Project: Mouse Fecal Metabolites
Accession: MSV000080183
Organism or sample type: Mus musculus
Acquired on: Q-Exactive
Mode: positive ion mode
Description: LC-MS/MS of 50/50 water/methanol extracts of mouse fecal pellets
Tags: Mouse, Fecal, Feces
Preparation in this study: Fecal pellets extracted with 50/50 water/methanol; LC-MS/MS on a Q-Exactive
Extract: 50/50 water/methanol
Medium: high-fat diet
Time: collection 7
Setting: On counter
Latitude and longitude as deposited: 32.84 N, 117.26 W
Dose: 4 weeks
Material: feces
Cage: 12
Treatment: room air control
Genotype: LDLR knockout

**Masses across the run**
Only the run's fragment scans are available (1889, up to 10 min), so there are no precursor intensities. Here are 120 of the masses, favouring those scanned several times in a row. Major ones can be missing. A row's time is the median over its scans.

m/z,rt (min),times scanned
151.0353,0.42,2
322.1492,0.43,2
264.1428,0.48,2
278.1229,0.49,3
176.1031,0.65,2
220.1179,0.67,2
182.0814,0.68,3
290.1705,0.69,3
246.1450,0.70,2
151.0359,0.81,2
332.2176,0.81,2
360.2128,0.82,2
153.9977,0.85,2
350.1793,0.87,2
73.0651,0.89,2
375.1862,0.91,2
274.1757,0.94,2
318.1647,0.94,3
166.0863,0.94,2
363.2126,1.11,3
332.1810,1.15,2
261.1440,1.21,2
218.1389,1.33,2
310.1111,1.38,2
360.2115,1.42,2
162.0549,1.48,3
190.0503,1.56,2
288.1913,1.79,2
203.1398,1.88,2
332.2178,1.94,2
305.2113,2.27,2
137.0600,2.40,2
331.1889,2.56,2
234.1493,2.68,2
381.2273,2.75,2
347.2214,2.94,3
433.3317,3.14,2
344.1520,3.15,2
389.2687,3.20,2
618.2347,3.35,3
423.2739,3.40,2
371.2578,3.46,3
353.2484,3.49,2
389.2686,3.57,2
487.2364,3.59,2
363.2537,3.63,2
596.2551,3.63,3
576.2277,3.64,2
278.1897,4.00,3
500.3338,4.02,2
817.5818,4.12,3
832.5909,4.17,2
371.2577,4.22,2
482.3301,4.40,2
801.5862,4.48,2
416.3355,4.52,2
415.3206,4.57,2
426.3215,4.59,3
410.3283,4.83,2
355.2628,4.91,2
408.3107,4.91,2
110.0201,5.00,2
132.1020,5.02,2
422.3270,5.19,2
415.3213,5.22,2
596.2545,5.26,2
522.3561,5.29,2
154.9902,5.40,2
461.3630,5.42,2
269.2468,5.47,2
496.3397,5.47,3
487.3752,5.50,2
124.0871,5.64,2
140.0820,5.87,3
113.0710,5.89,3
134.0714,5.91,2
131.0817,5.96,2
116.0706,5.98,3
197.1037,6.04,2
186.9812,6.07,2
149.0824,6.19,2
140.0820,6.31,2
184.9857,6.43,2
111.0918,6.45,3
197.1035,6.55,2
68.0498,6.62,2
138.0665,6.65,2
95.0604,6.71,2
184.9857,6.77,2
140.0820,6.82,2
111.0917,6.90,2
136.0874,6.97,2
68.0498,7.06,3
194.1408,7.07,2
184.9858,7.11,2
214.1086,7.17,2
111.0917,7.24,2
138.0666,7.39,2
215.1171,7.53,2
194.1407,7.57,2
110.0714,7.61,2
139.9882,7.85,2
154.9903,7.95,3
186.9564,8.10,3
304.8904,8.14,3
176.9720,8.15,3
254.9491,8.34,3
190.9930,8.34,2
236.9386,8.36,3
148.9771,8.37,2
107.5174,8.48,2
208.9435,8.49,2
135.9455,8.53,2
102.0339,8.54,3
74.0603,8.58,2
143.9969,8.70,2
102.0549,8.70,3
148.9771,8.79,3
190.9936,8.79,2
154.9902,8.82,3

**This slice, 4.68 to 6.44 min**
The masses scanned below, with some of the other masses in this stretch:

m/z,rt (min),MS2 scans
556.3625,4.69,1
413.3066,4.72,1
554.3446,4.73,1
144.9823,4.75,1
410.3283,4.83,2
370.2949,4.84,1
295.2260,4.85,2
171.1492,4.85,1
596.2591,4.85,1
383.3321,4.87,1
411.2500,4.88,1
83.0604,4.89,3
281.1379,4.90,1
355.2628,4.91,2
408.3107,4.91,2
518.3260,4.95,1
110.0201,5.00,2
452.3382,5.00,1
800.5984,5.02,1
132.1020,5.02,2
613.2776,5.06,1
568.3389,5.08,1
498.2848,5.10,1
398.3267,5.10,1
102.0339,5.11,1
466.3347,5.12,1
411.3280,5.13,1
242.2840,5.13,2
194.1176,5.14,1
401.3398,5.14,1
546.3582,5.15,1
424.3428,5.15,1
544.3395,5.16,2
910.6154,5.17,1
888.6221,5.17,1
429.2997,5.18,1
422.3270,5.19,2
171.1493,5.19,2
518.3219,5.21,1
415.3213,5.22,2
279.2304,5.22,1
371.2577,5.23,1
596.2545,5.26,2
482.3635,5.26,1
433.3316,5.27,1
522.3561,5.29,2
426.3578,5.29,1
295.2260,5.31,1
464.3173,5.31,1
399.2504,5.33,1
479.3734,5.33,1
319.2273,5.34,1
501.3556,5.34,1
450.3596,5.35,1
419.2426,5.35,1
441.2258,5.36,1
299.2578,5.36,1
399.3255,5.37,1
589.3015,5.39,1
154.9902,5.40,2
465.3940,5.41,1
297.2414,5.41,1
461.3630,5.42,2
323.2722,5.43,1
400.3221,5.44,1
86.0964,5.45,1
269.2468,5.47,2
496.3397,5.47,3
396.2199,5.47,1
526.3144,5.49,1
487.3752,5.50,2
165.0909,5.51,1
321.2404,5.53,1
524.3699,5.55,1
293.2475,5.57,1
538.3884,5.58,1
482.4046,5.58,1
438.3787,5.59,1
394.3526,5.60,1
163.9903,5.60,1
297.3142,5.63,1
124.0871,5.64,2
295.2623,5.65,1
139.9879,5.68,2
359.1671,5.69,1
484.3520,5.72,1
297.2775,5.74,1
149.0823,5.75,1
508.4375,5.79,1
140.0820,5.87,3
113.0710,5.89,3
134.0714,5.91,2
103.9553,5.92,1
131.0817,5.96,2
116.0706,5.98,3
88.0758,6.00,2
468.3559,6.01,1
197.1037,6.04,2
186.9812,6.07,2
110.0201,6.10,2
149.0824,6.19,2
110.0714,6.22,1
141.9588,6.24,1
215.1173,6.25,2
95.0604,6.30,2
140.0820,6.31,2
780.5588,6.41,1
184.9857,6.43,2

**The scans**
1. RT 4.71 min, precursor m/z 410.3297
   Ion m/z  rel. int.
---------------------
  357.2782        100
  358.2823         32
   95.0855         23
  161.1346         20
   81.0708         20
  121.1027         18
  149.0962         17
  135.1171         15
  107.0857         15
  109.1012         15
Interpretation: Likely formula C24H40O4 ([M+NH4]+, ion C24H44NO4+). (p = 0.84). Class: Steroids and steroid derivatives. This scan alone may not settle the call.
Possible structures for C24H40O4 [M+NH4]+ (probability): Deoxycholic acid, CC(CCC(=O)O)C1CCC2C3CCC4CC(O)CCC4(C)C3CC(O)C12C (5%); CC(CCC(=O)O)C1CCC2C3CCC4CC(O)CCC4(C)C3C(O)CC12C (4%); Avideoxycholic acid, CC(CCC(=O)O)C1C(O)CC2C3CCC4CC(O)CCC4(C)C3CCC21C (3%); not listed (88%)
Assigned peaks: 81.0708: C6H9+; 95.0855: C7H11+; 107.0857: C8H11+; 109.1012: C8H13+; 135.1171: C10H15+; 149.0962: C10H13O+; 357.2782: C24H37O2+

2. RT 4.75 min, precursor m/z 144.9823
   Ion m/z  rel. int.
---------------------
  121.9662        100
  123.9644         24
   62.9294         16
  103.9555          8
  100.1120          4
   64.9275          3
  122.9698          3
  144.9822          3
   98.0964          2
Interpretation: Likely inorganic or metal-containing ion. (p = 0.80)

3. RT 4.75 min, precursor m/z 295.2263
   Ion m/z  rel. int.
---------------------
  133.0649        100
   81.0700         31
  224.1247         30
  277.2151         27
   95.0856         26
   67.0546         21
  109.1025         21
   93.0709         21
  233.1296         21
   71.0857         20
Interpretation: Likely formula C18H30O3 ([M+H]+, ion C18H31O3+). (p = 0.88).
Assigned peaks: 67.0546: C5H7+; 71.0857: C5H11+; 81.0700: C6H9+; 93.0709: C7H9+; 95.0856: C7H11+; 109.1025: C8H13+; 133.0649: C9H9O+; 277.2151: C18H29O2+

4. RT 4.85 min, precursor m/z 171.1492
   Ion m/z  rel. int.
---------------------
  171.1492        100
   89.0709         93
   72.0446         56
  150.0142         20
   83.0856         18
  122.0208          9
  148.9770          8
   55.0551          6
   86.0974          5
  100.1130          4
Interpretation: [M+H]+ of C9H18N2O; best candidate, uncertain: 3-Cyclohexyl-1,1-dimethylurea, CN(C)C(=O)NC1CCCCC1. (p = 0.63). Class: Organic carbonic acids and derivatives.
Possible structures for C9H18N2O [M+H]+ (probability): 3-Cyclohexyl-1,1-dimethylurea, CN(C)C(=O)NC1CCCCC1 (63%); not listed (37%)
Assigned peaks: 55.0551: C4H7+; 72.0446: C3H6NO+; 83.0856: C6H11+; 86.0974: C5H12N+; 89.0709: C3H9N2O+; 100.1130: C6H14N+; 171.1492: C9H19N2O+ (precursor)

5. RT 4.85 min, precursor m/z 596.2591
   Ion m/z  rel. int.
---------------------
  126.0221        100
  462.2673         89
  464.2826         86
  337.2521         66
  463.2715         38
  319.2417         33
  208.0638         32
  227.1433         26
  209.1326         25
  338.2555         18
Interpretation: Tentatively 3-Sulfocholyltaurine, CC(CCC(=O)NCCS(=O)(=O)O)C1CCC2C3C(O)CC4CC(OS(=O)(=O)O)CCC4(C)C3CC(O)C12C or a related isomer (C26H45NO10S2, [M+H]+). (p = 0.52). Class: Steroids and steroid derivatives.
Possible structures for C26H45NO10S2 [M+H]+ (probability): 3-Sulfocholyltaurine, CC(CCC(=O)NCCS(=O)(=O)O)C1CCC2C3C(O)CC4CC(OS(=O)(=O)O)CCC4(C)C3CC(O)C12C (18%); CC(CCC(=O)NCCS(=O)(=O)O)C1CCC2C3C(OS(=O)(=O)O)CC4CC(O)CCC4(C)C3CC(O)C12C (9%); CC(CCC(=O)NCCS(=O)(=O)O)C1CCC2C3C(OS(=O)(=O)O)C(O)C4CC(O)CCC4(C)C3CCC12C (5%); not listed (68%)
Assigned peaks: 126.0221: C2H8NO3S+; 208.0638: C7H14NO4S+; 209.1326: C16H17+; 227.1433: C16H19O+; 319.2417: C24H31+; 337.2521: C24H33O+; 464.2826: C22H42NO9+

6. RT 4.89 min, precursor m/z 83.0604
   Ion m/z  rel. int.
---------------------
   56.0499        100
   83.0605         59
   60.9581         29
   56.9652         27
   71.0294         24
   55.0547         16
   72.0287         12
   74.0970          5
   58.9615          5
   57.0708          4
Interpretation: [M+H]+ of C4H6N2; best candidate, uncertain: Fomepizole, Cc1cn[nH]c1.

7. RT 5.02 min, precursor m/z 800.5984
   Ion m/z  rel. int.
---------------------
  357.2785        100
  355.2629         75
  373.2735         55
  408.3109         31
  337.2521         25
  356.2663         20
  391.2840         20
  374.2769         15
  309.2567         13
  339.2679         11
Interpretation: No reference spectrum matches. No formula scored well.

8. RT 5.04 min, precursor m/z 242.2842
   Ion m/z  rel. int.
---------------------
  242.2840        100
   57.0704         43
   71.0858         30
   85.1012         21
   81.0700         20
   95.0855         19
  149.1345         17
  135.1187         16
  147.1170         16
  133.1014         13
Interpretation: The ion is C16H36N+. This scan alone may not settle the call.

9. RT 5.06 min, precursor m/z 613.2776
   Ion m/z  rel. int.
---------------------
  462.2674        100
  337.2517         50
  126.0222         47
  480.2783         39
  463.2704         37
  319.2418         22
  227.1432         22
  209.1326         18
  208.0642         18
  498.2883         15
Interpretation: Tentatively 3-Sulfocholyltaurine, CC(CCC(=O)NCCS(=O)(=O)O)C1CCC2C3C(O)CC4CC(OS(=O)(=O)O)CCC4(C)C3CC(O)C12C or a related isomer (C26H45NO10S2, [M+NH4]+). (p = 0.52). Class: Steroids and steroid derivatives.
Possible structures for C26H45NO10S2 [M+NH4]+ (probability): 3-Sulfocholyltaurine, CC(CCC(=O)NCCS(=O)(=O)O)C1CCC2C3C(O)CC4CC(OS(=O)(=O)O)CCC4(C)C3CC(O)C12C (28%); CC(CCC(=O)NCCS(=O)(=O)O)C1CCC2C3C(OS(=O)(=O)O)CC4CC(O)CCC4(C)C3CC(O)C12C (14%); CC(CCC(=O)NCCS(=O)(=O)O)C1CCC2C3C(O)CC4CC(O)CCC4(C)C3CC(OS(=O)(=O)O)C12C (in silico) (3%); not listed (55%)
Assigned peaks: 126.0222: C2H8NO3S+; 208.0642: C7H14NO4S+; 227.1432: C16H19O+; 498.2883: C23H48NO6S2+

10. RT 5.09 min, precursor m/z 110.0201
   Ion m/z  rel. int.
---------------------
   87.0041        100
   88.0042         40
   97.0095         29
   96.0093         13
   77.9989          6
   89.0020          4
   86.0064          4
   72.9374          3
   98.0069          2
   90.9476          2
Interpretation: Likely inorganic or metal-containing ion. This scan alone may not settle the call. (p = 0.89)

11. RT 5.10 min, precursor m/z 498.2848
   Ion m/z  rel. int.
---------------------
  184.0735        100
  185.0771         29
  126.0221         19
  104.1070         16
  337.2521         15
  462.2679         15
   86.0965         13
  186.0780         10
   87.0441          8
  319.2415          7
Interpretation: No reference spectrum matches. No formula scored well. Fragments with one fitting formula: 104.1070 C5H14NO+, 87.0441 C4H7O2+, 86.0965 C5H12N+. Often a marker: 104.1070 (choline); isomers are possible.

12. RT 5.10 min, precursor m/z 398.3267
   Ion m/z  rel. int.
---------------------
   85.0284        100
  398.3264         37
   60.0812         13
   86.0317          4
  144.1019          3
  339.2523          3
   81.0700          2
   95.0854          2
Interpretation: Tentative composition C23H44NO4+. (p = 0.80).
Assigned peaks: 60.0812: C3H10N+; 85.0284: C4H5O2+; 398.3264: C23H44NO4+ (precursor)

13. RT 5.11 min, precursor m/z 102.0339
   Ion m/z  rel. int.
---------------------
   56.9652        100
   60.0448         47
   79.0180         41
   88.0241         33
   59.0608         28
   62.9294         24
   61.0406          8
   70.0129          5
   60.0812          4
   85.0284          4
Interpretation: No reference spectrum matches. No formula scored well.

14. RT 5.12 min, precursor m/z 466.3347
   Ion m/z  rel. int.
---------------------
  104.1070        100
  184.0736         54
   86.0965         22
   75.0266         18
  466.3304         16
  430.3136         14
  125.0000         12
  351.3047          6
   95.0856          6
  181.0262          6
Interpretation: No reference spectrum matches. No formula scored well. Precursor loses 2 H2O to 430.3136. Fragments with one fitting formula: 104.1070 C5H14NO+, 95.0856 C7H11+, 86.0965 C5H12N+. Often a marker: 104.1070 (choline); isomers are possible.

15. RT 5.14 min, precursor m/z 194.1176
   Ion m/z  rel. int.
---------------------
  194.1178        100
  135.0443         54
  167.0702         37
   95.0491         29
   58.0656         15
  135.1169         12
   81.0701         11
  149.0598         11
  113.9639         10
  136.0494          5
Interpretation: Likely formula C11H15NO2 ([M+H]+, ion C11H16NO2+). (p = 0.71).
Assigned peaks: 58.0656: C3H8N+; 81.0701: C6H9+; 95.0491: C6H7O+; 135.0443: C8H7O2+; 135.1169: C10H15+; 149.0598: C9H9O2+; 194.1178: C11H16NO2+ (precursor)

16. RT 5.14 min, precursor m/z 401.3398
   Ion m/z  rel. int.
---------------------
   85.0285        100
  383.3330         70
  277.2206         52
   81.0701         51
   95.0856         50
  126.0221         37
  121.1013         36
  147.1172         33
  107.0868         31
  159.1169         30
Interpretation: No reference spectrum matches. No formula scored well. Fragments with one fitting formula: 159.1169 C12H15+, 147.1172 C11H15+, 121.1013 C9H13+, 95.0856 C7H11+, 85.0285 C4H5O2+, 81.0701 C6H9+.

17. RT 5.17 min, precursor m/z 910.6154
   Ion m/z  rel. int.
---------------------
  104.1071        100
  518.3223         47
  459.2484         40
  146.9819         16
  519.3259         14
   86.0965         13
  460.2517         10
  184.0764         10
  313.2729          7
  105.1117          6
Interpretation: Tentative composition C48H90NNaO11P+. This ion alone may not settle the call. (p = 0.72).
Assigned peaks: 86.0965: C5H12N+; 104.1071: C5H14NO+; 146.9819: C2H5NaO4P+; 184.0764: C12H10NO+; 313.2729: C19H37O3+

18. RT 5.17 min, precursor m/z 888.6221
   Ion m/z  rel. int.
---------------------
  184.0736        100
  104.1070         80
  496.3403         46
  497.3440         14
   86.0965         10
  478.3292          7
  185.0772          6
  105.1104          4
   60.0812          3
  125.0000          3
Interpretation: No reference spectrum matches. No formula scored well. Fragments with one fitting formula: 104.1070 C5H14NO+, 86.0965 C5H12N+. Often a marker: 104.1070 (choline); isomers are possible.

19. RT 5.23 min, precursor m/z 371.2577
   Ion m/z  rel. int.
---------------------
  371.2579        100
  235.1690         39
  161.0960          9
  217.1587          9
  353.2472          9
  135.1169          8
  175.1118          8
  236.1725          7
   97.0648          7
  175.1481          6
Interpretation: Likely 3-oxochola-4,6-dien-24-oate, CC(CCC(=O)O)C1CCC2C3C=CC4=CC(=O)CCC4(C)C3CCC12C (C24H34O3, [M+H]+). (p = 0.86). Class: Steroids and steroid derivatives.
Possible structures for C24H34O3 [M+H]+ (probability): 3-oxochola-4,6-dien-24-oate, CC(CCC(=O)O)C1CCC2C3C=CC4=CC(=O)CCC4(C)C3CCC12C (86%); C=CCC1CC2=CC(=O)CCC2(C)C2CCC3(C)C(CC(=O)O)CCC3C12 (3%); not listed (11%)
Assigned peaks: 97.0648: C6H9O+; 135.1169: C10H15+; 161.0960: C11H13O+; 175.1118: C12H15O+; 175.1481: C13H19+; 217.1587: C15H21O+; 235.1690: C15H23O2+; 353.2472: C24H33O2+; 371.2579: C24H35O3+ (precursor)

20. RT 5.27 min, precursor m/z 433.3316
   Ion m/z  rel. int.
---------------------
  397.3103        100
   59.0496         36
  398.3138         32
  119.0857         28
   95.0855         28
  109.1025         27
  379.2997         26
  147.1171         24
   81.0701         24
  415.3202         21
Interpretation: The ion is C27H45O4+. (p = 1.00). Class: Steroids and steroid derivatives.
Possible structures (probability): 3beta,4beta-dihydroxycholest-5-en-26-oate, CC(CCCC(C)C1CCC2C3CC=C4C(O)C(O)CCC4(C)C3CCC12C)C(=O)O as [M+H]+ (5%); trihydroxycholestanoic acid, CC(CCCC(C)C1CCC2C3C(O)CC4CC(O)CCC4(C)C3CC(O)C12C)C(=O)O as [M+H-H2O]+ (4%); CC(CCCC(C)C1CC(O)C2C3C(O)CC4CC(O)CCC4(C)C3CCC12C)C(=O)O as [M+H-H2O]+ (3%); CC(CCCC(C)C1C(O)CC2C3C(O)CC4CC(O)CCC4(C)C3CCC21C)C(=O)O as [M+H-H2O]+ (3%); not listed (85%)
Assigned peaks: 59.0496: C3H7O+; 81.0701: C6H9+; 95.0855: C7H11+; 119.0857: C9H11+; 147.1171: C11H15+; 379.2997: C27H39O+; 397.3103: C27H41O2+; 415.3202: C27H43O3+

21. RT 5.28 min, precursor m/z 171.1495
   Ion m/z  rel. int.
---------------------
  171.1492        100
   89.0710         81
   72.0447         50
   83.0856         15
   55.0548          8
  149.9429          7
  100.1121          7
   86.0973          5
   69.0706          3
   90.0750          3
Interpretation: Tentatively 3-Cyclohexyl-1,1-dimethylurea, CN(C)C(=O)NC1CCCCC1 or a related isomer (C9H18N2O, [M+H]+). (p = 0.56).
Possible structures for C9H18N2O [M+H]+ (probability): 3-Cyclohexyl-1,1-dimethylurea, CN(C)C(=O)NC1CCCCC1 (33%); not listed (67%)
Assigned peaks: 55.0548: C4H7+; 72.0447: C3H6NO+; 83.0856: C6H11+; 86.0973: C5H12N+; 89.0710: C3H9N2O+; 100.1121: C6H14N+; 171.1492: C9H19N2O+ (precursor)

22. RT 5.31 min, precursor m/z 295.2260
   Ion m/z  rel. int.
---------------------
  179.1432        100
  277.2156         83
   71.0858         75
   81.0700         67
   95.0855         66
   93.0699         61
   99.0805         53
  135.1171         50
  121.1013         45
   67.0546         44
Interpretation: Likely formula C18H30O3 ([M+H]+, ion C18H31O3+). (p = 0.96). Class: Fatty Acyls.
Assigned peaks: 67.0546: C5H7+; 71.0858: C5H11+; 81.0700: C6H9+; 93.0699: C7H9+; 95.0855: C7H11+; 99.0805: C6H11O+; 121.1013: C9H13+; 135.1171: C10H15+; 179.1432: C12H19O+; 277.2156: C18H29O2+

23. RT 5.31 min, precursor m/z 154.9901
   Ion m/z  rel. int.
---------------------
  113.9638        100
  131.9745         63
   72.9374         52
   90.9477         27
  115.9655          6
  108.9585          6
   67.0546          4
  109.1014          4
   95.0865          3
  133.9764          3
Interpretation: Likely inorganic or metal-containing ion. (p = 0.80)

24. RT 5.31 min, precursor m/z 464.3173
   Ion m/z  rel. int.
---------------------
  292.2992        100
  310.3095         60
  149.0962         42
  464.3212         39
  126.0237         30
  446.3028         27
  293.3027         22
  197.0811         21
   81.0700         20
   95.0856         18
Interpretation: Probably LPE O-18:2, C23H46NO6P, as [M+H]+. (p = 0.83).
Assigned peaks: 81.0700: C6H9+; 95.0856: C7H11+; 149.0962: C10H13O+; 292.2992: C20H38N+; 310.3095: C20H40NO+; 446.3028: C23H45NO5P+

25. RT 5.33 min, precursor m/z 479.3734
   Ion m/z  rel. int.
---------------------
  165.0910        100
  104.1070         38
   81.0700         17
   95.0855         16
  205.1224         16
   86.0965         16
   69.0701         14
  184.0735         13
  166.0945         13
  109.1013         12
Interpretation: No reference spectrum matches. No formula scored well. Fragments with one fitting formula: 109.1013 C8H13+, 104.1070 C5H14NO+, 95.0855 C7H11+, 86.0965 C5H12N+, 81.0700 C6H9+, 69.0701 C5H9+. Often a marker: 104.1070 (choline); isomers are possible.

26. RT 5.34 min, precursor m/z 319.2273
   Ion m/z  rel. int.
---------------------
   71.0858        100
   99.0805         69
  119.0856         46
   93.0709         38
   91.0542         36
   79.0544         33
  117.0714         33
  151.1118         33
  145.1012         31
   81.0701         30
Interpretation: The ion is C20H31O3+. This scan alone may not settle the call. (p = 0.98).
Possible structures (probability): C=C1CCC2C(C)(C(=O)O)CCCC2(C)C1CCC(=CCO)CO as [M+H-H2O]+ (6%); Steviol, C=C1CC23CCC4C(C)(C(=O)O)CCCC4(C)C2CCC1(O)C3 as [M+H]+ (5%); 7beta-Hydroxy-15-beyeren-19-oic acid, CC12C=CC3(C1)C(O)CC1C(C)(C(=O)O)CCCC1(C)C3CC2 as [M+H]+ (3%); 7alpha-Hydroxykaur-16-en-19-oic acid, C=C1CC23CC1CCC2C1(C)CCCC(C)(C(=O)O)C1CC3O as [M+H]+ (3%); not listed (83%)
Assigned peaks: 71.0858: C5H11+; 79.0544: C6H7+; 81.0701: C6H9+; 91.0542: C7H7+; 93.0709: C7H9+; 99.0805: C6H11O+; 119.0856: C9H11+; 145.1012: C11H13+; 151.1118: C10H15O+

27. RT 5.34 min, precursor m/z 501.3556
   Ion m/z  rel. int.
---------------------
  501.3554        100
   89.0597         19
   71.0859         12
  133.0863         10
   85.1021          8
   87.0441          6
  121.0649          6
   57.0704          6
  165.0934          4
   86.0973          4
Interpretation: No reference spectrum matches. No formula scored well. Fragments with one fitting formula: 89.0597 C4H9O2+, 87.0441 C4H7O2+, 86.0973 C5H12N+, 85.1021 C6H13+, 71.0859 C5H11+, 57.0704 C4H9+. Often a marker: 89.0597 (polyethylene glycol unit); isomers are possible.

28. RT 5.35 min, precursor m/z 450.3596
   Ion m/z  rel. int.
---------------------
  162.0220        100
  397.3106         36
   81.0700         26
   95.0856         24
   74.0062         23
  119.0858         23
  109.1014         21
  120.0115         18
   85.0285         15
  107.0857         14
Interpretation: Tentative composition C27H48NO4+. This scan alone may not settle the call. (p = 0.79).
Assigned peaks: 81.0700: C6H9+; 85.0285: C4H5O2+; 95.0856: C7H11+; 107.0857: C8H11+; 109.1014: C8H13+; 119.0858: C9H11+; 397.3106: C27H41O2+

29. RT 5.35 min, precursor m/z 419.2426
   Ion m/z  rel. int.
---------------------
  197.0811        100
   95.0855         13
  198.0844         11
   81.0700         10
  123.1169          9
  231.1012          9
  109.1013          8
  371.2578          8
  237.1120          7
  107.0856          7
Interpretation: Likely formula C24H34O6 ([M+H]+, ion C24H35O6+). (p = 0.83). Class: Prenol lipids.
Possible structures for C24H34O6 [M+H]+ (probability): COC1=C(OC)C(=O)C(CC=C(C)CCC=C(C)CCCC(C)C(=O)O)=C(C)C1=O (in silico) (11%); not listed (89%)
Assigned peaks: 81.0700: C6H9+; 95.0855: C7H11+; 107.0856: C8H11+; 109.1013: C8H13+; 123.1169: C9H15+; 197.0811: C10H13O4+; 231.1012: C14H15O3+; 237.1120: C13H17O4+

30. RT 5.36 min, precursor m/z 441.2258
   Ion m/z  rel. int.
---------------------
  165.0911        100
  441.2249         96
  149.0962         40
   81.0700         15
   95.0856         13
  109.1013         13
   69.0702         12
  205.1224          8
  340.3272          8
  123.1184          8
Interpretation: Appears at about the same time as scan 29, and together they fit one molecule, C24H34O6, as [M+H]+ there and [M+Na]+ here. So this ion is probably C24H34NaO6+.
Assigned peaks: 69.0702: C5H9+; 81.0700: C6H9+; 95.0856: C7H11+; 109.1013: C8H13+; 149.0962: C10H13O+; 165.0911: C10H13O2+; 205.1224: C13H17O2+; 441.2249: C24H34NaO6+ (precursor)

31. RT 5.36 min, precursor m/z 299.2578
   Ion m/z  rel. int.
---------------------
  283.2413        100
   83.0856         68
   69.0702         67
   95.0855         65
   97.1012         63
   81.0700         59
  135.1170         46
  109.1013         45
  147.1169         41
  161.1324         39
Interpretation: The ion is C18H35O3+. (p = 1.00).
Assigned peaks: 69.0702: C5H9+; 81.0700: C6H9+; 83.0856: C6H11+; 95.0855: C7H11+; 97.1012: C7H13+; 109.1013: C8H13+; 135.1170: C10H15+; 147.1169: C11H15+; 161.1324: C12H17+

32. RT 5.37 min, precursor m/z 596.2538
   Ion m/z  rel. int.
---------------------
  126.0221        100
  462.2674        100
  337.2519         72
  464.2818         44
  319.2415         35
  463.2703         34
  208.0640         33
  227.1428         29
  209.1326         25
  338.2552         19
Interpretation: Tentatively 3-Sulfocholyltaurine, CC(CCC(=O)NCCS(=O)(=O)O)C1CCC2C3C(O)CC4CC(OS(=O)(=O)O)CCC4(C)C3CC(O)C12C or a related isomer (C26H45NO10S2, [M+H]+). (p = 0.52). Class: Steroids and steroid derivatives.
Possible structures for C26H45NO10S2 [M+H]+ (probability): 3-Sulfocholyltaurine, CC(CCC(=O)NCCS(=O)(=O)O)C1CCC2C3C(O)CC4CC(OS(=O)(=O)O)CCC4(C)C3CC(O)C12C (17%); CC(CCC(=O)NCCS(=O)(=O)O)C1CCC2C3C(OS(=O)(=O)O)CC4CC(O)CCC4(C)C3CC(O)C12C (9%); CC(CCC(=O)NCCS(=O)(=O)O)C1CCC2C3C(OS(=O)(=O)O)C(O)C4CC(O)CCC4(C)C3CCC12C (5%); not listed (69%)
Assigned peaks: 126.0221: C2H8NO3S+; 208.0640: C7H14NO4S+; 209.1326: C16H17+; 227.1428: C16H19O+; 319.2415: C24H31+; 337.2519: C24H33O+

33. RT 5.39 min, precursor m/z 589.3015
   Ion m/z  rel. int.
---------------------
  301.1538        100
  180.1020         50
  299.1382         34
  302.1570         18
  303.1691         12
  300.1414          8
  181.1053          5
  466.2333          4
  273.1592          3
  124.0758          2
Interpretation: Likely formula C33H40N4O6 ([M+H]+, ion C33H41N4O6+). (p = 0.96). Class: Tetrapyrroles and derivatives.
Assigned peaks: 180.1020: C10H14NO2+; 299.1382: C17H19N2O3+; 301.1538: C17H21N2O3+; 303.1691: C17H23N2O3+; 466.2333: C26H32N3O5+

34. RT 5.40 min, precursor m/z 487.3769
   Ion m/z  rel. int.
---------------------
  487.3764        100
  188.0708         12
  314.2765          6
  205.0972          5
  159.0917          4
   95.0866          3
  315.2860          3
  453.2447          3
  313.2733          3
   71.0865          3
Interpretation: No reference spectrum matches. No formula scored well. Fragments with one fitting formula: 159.0917 C10H11N2+, 95.0866 C7H11+, 71.0865 C5H11+. Often a marker: 159.0917 (tryptophan immonium); isomers are possible.

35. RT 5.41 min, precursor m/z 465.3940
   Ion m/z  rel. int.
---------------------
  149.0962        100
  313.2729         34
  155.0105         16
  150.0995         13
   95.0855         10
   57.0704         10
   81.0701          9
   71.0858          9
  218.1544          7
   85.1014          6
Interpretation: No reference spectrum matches. Formula candidates: C29H53O4+ 0.53. If right, neutral C29H52O4, [M+H]+. Assuming C29H53O4+: assigned ions: 313.2729 C19H37O3+, 149.0962 C10H13O+, 95.0855 C7H11+, 85.1014 C6H13+, 81.0701 C6H9+, 71.0858 C5H11+, 57.0704 C4H9+.

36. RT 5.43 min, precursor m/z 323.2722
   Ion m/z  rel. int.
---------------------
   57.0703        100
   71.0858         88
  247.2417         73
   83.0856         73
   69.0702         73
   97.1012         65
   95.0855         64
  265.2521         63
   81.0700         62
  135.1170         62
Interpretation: The ion is C24H35+. This scan alone may not settle the call. (p = 0.90).
Assigned peaks: 57.0703: C4H9+; 69.0702: C5H9+; 71.0858: C5H11+; 81.0700: C6H9+; 83.0856: C6H11+; 95.0855: C7H11+; 97.1012: C7H13+; 135.1170: C10H15+; 247.2417: C18H31+

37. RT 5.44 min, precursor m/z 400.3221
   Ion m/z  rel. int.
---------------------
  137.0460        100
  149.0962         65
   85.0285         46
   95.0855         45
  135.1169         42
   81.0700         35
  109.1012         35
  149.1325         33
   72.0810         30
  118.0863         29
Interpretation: Tentative composition C26H42NO2+. (p = 0.58).
Assigned peaks: 72.0810: C4H10N+; 81.0700: C6H9+; 85.0285: C4H5O2+; 95.0855: C7H11+; 109.1012: C8H13+; 118.0863: C5H12NO2+; 135.1169: C10H15+; 137.0460: C7H7NO2+•; 149.0962: C10H13O+; 149.1325: C11H17+

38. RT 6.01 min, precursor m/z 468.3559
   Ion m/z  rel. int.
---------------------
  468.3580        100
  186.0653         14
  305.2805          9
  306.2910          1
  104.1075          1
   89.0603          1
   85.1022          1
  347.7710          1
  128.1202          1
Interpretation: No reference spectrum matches. No formula scored well. Fragments with one fitting formula: 104.1075 C5H14NO+, 89.0603 C4H9O2+, 85.1022 C6H13+.

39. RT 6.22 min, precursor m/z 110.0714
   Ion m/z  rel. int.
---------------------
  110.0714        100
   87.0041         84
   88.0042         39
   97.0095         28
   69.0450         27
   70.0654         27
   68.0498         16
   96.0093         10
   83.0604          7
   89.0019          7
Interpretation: The ion is C5H8N3+. This scan alone may not settle the call.

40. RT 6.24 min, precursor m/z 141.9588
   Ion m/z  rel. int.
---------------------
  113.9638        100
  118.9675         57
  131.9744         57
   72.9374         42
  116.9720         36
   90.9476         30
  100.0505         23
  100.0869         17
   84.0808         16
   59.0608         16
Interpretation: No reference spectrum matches. No formula scored well. Precursor loses CO to 113.9638.

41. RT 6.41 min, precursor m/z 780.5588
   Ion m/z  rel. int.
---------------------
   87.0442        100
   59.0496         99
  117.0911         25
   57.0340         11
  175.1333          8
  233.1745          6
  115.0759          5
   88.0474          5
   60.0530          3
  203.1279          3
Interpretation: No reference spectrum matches. No formula scored well. Fragments with one fitting formula: 87.0442 C4H7O2+, 59.0496 C3H7O+, 57.0340 C3H5O+.

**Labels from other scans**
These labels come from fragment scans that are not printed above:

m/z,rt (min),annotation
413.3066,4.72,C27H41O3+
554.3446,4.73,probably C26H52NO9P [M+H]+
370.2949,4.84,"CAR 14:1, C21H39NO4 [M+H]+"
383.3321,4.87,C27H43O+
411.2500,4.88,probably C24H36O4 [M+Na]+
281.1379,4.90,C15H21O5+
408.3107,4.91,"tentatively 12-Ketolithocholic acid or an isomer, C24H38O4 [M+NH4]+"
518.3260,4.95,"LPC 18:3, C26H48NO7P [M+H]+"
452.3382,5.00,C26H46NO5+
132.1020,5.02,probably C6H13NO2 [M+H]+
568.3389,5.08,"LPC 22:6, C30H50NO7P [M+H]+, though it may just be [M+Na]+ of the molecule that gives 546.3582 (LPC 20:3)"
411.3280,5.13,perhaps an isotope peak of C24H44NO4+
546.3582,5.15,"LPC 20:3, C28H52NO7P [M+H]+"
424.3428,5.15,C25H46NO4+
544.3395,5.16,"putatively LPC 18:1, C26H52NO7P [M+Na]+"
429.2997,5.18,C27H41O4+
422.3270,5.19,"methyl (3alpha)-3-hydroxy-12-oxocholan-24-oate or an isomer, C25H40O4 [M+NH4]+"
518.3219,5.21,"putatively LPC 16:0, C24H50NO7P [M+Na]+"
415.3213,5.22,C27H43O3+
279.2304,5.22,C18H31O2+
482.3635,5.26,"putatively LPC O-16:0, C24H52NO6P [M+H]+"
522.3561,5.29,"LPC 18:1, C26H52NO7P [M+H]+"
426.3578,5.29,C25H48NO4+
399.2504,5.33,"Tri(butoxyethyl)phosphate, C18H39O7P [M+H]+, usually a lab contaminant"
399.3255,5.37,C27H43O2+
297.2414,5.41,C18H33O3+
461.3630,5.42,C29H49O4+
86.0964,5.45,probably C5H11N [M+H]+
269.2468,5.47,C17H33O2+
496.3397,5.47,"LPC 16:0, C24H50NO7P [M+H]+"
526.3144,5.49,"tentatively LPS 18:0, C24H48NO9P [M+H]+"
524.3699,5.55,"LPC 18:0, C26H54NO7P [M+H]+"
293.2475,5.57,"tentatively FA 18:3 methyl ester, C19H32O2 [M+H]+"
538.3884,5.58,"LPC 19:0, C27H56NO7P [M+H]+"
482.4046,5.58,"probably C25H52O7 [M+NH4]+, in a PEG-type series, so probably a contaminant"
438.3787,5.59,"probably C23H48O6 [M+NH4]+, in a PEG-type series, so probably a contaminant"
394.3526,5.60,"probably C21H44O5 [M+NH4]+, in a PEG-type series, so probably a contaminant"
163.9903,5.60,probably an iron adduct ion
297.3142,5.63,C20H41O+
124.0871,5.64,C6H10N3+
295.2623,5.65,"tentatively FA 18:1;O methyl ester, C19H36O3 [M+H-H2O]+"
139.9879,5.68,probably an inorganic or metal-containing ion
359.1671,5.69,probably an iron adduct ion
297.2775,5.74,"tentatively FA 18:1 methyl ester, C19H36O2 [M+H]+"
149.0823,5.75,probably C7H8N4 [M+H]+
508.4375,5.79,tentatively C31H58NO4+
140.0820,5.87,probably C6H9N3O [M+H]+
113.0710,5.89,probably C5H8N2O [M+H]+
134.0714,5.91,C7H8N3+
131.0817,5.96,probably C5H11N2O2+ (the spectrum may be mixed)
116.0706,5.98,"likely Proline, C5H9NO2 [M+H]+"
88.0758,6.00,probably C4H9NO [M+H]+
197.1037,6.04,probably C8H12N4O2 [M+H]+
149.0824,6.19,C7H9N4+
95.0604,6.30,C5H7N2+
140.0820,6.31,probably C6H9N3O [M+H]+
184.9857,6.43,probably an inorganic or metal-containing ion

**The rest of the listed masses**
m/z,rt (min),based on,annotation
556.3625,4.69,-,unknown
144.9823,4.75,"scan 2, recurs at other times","probably an inorganic or metal-containing ion (perhaps background, or a peak's tail)"
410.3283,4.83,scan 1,probably C24H40O4 [M+NH4]+
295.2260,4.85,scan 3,probably C18H30O3 [M+H]+
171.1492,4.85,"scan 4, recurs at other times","tentatively 3-Cyclohexyl-1,1-dimethylurea, C9H18N2O [M+H]+ (perhaps background, or a peak's tail)"
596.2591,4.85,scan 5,"tentatively 3-Sulfocholyltaurine or an isomer, C26H45NO10S2 [M+H]+"
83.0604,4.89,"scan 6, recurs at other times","tentatively Fomepizole, C4H6N2 [M+H]+ (perhaps background, or a peak's tail)"
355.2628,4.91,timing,probably [M+H-2H2O]+ of the molecule that gives 408.3107 (tentatively 12-Ketolithocholic acid or an isomer)
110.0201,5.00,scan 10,probably an inorganic or metal-containing ion
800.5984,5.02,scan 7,unknown
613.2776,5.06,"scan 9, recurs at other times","tentatively 3-Sulfocholyltaurine or an isomer, C26H45NO10S2 [M+NH4]+ (perhaps background, or a peak's tail)"
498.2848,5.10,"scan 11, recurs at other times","unknown (perhaps background, or a peak's tail)"
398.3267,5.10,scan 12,tentatively C23H44NO4+
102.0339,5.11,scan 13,unknown
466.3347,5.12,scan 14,unknown
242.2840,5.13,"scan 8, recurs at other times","probably C16H36N+ (perhaps background, or a peak's tail)"
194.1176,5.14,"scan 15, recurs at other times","probably C11H15NO2 [M+H]+ (perhaps background, or a peak's tail)"
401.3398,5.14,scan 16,unknown
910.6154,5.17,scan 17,tentatively C48H90NNaO11P+
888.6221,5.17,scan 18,unknown
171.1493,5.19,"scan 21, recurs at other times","tentatively 3-Cyclohexyl-1,1-dimethylurea or an isomer, C9H18N2O [M+H]+ (perhaps background, or a peak's tail)"
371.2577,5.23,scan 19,"likely 3-oxochola-4,6-dien-24-oate, C24H34O3 [M+H]+"
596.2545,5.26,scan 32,"tentatively 3-Sulfocholyltaurine or an isomer, C26H45NO10S2 [M+H]+"
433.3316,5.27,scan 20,C27H45O4+
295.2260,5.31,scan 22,probably C18H30O3 [M+H]+
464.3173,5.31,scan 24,"likely LPE O-18:2, C23H46NO6P [M+H]+"
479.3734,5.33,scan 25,unknown
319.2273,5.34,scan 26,probably C20H31O3+
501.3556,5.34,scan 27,unknown
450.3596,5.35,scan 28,tentatively C27H48NO4+
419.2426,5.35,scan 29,probably C24H34O6 [M+H]+
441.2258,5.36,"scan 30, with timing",probably [M+Na]+ of the molecule that gives 419.2426 (C24H34O6)
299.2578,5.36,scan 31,C18H35O3+
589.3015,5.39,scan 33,probably C33H40N4O6 [M+H]+
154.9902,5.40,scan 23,probably an inorganic or metal-containing ion
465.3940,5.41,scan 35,unknown
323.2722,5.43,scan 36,probably C24H35+
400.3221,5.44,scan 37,tentatively C26H42NO2+
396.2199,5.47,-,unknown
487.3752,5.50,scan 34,unknown
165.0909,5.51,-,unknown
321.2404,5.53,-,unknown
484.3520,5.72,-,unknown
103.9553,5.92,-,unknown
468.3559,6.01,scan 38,unknown
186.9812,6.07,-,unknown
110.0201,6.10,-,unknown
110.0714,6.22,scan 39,probably C5H8N3+
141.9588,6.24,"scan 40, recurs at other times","unknown (perhaps background, or a peak's tail)"
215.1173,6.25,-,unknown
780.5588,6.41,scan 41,unknown

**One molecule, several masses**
- At 4.91 min, 2 masses probably come from one molecule, tentatively 12-Ketolithocholic acid or an isomer (C24H38O4): 408.3107 [M+NH4]+ and 355.2628 [M+H-2H2O]+.
- At 5.35 min, 2 masses probably come from one molecule, C24H34O6: 419.2426 [M+H]+ and 441.2258 [M+Na]+.